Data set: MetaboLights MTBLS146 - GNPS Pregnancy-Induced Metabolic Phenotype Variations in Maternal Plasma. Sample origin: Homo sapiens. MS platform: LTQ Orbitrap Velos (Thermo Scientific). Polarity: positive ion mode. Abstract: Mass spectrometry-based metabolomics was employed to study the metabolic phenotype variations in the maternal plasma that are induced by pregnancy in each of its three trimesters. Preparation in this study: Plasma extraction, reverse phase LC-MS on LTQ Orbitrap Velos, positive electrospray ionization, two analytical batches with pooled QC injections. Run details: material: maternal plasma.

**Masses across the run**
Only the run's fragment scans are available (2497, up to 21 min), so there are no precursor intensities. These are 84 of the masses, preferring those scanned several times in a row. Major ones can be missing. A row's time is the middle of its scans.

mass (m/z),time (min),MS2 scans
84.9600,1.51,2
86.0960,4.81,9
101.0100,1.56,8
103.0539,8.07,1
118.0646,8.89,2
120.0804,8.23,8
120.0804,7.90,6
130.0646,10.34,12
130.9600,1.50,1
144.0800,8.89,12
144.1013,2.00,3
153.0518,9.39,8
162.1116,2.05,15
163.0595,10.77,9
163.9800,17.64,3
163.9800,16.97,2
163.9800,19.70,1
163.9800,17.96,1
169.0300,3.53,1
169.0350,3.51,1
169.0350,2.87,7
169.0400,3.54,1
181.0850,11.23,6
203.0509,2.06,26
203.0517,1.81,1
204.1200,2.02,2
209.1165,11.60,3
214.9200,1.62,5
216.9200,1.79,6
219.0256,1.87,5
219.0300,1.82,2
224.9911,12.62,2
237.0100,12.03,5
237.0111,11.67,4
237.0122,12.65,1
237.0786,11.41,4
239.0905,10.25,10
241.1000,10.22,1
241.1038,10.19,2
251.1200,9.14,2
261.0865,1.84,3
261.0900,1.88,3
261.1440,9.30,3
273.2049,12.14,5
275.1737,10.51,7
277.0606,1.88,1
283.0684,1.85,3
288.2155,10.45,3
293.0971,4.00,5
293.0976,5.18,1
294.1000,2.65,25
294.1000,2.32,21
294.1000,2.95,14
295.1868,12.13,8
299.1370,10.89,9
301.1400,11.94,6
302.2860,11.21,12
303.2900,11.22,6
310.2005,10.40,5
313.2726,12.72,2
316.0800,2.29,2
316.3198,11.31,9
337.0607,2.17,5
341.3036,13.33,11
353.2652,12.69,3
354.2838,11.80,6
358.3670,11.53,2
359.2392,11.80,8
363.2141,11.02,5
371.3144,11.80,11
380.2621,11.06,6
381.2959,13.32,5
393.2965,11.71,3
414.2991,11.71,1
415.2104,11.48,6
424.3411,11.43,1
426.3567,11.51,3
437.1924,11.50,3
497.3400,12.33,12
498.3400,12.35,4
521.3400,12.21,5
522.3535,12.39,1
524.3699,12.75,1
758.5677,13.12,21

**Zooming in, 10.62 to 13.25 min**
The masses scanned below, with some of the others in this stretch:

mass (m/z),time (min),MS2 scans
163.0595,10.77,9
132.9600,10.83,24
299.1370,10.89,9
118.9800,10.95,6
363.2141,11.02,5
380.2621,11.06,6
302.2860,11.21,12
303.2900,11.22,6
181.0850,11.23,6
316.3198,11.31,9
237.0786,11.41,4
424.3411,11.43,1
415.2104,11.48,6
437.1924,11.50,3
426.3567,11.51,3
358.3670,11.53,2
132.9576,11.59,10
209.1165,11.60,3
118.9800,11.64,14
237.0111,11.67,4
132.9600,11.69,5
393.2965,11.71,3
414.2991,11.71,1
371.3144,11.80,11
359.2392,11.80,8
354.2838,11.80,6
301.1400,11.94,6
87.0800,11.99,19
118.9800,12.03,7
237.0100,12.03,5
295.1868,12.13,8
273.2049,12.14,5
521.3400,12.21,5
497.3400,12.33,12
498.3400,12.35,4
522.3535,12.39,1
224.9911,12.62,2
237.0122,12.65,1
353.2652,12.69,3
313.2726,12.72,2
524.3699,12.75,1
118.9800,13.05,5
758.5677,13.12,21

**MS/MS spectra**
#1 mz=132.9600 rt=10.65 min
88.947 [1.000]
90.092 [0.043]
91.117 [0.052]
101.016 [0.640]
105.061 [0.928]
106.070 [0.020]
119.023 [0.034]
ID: Reads as inorganic or metal-containing ion. A better scan would help confirm this.

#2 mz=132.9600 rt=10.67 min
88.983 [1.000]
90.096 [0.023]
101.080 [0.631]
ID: Reads as inorganic or metal-containing ion. A better scan would help confirm this.

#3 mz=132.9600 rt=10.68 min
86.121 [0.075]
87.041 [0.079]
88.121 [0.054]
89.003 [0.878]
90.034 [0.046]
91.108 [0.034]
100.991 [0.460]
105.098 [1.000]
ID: Reads as inorganic or metal-containing ion. A better scan would help confirm this.

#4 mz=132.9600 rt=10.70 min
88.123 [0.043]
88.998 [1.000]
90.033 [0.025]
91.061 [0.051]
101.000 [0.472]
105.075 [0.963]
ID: Reads as inorganic or metal-containing ion. A better scan would help confirm this.

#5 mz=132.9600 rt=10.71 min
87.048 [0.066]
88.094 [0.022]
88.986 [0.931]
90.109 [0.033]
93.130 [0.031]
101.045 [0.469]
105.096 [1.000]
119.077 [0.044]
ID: Reads as inorganic or metal-containing ion. A better scan would help confirm this.

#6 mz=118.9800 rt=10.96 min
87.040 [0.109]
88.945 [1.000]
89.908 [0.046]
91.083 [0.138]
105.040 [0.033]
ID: Reads as inorganic or metal-containing ion. A better scan would help confirm this.

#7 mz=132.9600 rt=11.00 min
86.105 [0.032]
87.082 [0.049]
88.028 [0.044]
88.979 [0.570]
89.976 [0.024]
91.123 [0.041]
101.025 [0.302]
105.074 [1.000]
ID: Reads as inorganic or metal-containing ion. A better scan would help confirm this.

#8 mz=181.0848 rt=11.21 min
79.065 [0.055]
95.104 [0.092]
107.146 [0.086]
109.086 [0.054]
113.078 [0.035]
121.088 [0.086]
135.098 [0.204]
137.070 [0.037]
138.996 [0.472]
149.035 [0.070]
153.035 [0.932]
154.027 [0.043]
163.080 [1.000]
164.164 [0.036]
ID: Ion formula probably C10H13O3+. A better scan would help confirm this. Much of the strong signal is not assigned to this ion.

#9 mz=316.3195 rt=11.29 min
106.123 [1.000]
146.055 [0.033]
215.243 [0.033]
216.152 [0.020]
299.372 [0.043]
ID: Ion formula probably C19H42NO2+. A better scan would help confirm this. Much of the strong signal is not assigned to this ion.

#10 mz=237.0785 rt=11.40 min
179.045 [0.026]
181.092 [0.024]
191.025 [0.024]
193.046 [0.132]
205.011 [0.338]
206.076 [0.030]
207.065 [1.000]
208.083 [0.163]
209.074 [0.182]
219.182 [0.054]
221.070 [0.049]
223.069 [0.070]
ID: Reads as siloxane background ion. A better scan would help confirm this.

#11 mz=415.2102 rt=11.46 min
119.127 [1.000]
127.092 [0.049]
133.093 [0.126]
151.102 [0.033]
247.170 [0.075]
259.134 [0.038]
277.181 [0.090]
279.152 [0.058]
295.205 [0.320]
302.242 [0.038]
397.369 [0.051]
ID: Ion formula probably C24H31O6+. A better scan would help confirm this. Much of the strong signal is not assigned to this ion.

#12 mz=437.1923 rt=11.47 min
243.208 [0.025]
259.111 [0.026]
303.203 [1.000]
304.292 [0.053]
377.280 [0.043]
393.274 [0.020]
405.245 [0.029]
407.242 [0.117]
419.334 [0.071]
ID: Ion formula probably C24H30NaO6+. This ion alone may not settle the call. Much of the strong signal is not assigned to this ion.

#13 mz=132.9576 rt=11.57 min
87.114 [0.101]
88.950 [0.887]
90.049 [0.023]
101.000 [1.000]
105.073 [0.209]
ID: Reads as inorganic or metal-containing ion. A better scan would help confirm this.

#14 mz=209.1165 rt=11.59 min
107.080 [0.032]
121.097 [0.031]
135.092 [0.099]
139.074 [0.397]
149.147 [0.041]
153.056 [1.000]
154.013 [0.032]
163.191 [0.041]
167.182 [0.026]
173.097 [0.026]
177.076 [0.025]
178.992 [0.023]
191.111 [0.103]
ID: The ion is C12H17O3+. A better scan would help confirm this.
Fragment ions: 153.056 C8H9O3+ (C4H8 lost)

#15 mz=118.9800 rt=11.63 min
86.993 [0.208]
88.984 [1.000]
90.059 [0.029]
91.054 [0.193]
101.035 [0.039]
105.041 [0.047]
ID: Reads as inorganic or metal-containing ion. A better scan would help confirm this.

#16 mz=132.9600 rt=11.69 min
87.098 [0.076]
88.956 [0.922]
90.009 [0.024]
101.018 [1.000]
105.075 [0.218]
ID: Reads as inorganic or metal-containing ion. A better scan would help confirm this.

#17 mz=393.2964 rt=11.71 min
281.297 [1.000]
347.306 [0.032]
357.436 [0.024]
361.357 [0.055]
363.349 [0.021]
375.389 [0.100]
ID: Ion formula probably C22H42NaO4+. This ion alone may not settle the call. Much of the strong signal is not assigned to this ion.

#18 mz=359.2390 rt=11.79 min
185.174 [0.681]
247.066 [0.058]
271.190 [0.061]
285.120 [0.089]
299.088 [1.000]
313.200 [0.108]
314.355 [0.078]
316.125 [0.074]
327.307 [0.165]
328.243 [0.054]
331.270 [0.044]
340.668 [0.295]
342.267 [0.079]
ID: Reads as siloxane background ion. A better scan would help confirm this.

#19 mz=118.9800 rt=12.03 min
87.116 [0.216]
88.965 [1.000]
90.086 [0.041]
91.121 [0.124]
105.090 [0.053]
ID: Reads as inorganic or metal-containing ion. A better scan would help confirm this.

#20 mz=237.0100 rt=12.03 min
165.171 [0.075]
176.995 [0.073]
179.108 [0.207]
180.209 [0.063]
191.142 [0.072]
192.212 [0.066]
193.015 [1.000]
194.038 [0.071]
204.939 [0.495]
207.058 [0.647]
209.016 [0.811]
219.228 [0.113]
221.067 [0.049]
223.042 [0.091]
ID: Reads as inorganic or metal-containing ion. A better scan would help confirm this.

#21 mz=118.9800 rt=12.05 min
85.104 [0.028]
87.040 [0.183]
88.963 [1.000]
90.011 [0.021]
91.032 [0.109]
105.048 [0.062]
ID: Reads as inorganic or metal-containing ion. A better scan would help confirm this.

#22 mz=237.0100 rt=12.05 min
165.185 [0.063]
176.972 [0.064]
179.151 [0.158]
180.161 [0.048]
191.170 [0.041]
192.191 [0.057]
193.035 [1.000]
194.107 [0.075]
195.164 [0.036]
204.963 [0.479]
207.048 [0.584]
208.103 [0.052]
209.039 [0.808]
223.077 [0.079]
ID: Reads as inorganic or metal-containing ion. A better scan would help confirm this.

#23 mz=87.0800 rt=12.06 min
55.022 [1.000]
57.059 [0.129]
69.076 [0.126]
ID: Ion formula probably C5H11O+. A better scan would help confirm this. Much of the strong signal is not assigned to this ion.

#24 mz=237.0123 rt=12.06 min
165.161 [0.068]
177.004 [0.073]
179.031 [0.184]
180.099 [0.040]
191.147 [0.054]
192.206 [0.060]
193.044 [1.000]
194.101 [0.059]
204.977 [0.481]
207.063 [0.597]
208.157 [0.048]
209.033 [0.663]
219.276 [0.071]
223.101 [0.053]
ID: Reads as inorganic or metal-containing ion. A better scan would help confirm this.

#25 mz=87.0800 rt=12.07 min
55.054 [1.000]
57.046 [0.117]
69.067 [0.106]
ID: Ion C5H11O+, likely [M+H]+ of C5H10O; structure open. Likely class: Organooxygen compounds. A better scan would help confirm this.
Fragment ions: 55.054 C4H7+ (CH4O lost)
Chance of each structure for C5H10O [M+H]+: Pentanal, CCCCC=O, p=0.05 | 2-Pentanone, CCCC(C)=O, p=0.04 | Isovaleraldehyde, CC(C)CC=O, p=0.04 | something else, p=0.87

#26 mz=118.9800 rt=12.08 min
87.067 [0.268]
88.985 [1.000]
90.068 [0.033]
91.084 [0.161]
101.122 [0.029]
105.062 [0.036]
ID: Reads as inorganic or metal-containing ion. A better scan would help confirm this.

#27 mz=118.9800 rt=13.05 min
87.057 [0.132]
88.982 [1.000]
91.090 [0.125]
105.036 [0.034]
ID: Reads as inorganic or metal-containing ion.

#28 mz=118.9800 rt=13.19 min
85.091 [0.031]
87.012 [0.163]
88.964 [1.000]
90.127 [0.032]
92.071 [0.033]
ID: Reads as inorganic or metal-containing ion. A better scan would help confirm this.

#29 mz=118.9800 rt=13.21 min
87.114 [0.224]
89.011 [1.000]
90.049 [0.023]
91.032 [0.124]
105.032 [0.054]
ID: Reads as inorganic or metal-containing ion. A better scan would help confirm this.

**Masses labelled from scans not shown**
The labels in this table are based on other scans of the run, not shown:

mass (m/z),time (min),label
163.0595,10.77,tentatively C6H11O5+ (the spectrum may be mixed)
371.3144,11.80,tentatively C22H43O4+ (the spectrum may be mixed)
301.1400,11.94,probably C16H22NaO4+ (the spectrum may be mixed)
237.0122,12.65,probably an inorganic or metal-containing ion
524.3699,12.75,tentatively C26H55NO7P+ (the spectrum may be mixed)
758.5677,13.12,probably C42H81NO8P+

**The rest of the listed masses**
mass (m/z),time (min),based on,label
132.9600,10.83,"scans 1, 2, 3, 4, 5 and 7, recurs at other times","probably an inorganic or metal-containing ion (perhaps background, or a peak's tail)"
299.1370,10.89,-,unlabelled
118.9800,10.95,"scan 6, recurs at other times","probably an inorganic or metal-containing ion (perhaps background, or a peak's tail)"
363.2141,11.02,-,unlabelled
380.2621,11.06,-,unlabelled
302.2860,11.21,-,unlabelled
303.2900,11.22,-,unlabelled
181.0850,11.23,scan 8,tentatively C10H13O3+ (the spectrum may be mixed)
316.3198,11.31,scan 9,tentatively C19H42NO2+ (the spectrum may be mixed)
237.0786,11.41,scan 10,probably a siloxane background ion
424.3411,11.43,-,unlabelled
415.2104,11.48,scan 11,tentatively C24H31O6+ (the spectrum may be mixed)
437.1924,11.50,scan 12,tentatively C24H30NaO6+ (the spectrum may be mixed)
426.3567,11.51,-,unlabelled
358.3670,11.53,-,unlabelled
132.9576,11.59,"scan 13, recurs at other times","probably an inorganic or metal-containing ion (perhaps background, or a peak's tail)"
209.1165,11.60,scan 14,probably C12H17O3+
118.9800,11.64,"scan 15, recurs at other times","probably an inorganic or metal-containing ion (perhaps background, or a peak's tail)"
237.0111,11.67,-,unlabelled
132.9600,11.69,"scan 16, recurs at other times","probably an inorganic or metal-containing ion (perhaps background, or a peak's tail)"
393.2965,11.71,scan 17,tentatively C22H42NaO4+ (the spectrum may be mixed)
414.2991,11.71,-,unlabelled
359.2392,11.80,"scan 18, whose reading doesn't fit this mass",unlabelled
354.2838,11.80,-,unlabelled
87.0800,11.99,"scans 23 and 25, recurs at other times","probably C5H10O [M+H]+ (perhaps background, or a peak's tail)"
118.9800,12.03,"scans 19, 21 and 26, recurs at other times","probably an inorganic or metal-containing ion (perhaps background, or a peak's tail)"
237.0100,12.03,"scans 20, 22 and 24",probably an inorganic or metal-containing ion
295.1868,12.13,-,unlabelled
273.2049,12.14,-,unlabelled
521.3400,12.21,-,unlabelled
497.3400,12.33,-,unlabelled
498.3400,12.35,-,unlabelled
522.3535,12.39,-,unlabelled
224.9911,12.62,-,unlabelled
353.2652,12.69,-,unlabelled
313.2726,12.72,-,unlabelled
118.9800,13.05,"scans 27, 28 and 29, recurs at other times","probably an inorganic or metal-containing ion (perhaps background, or a peak's tail)"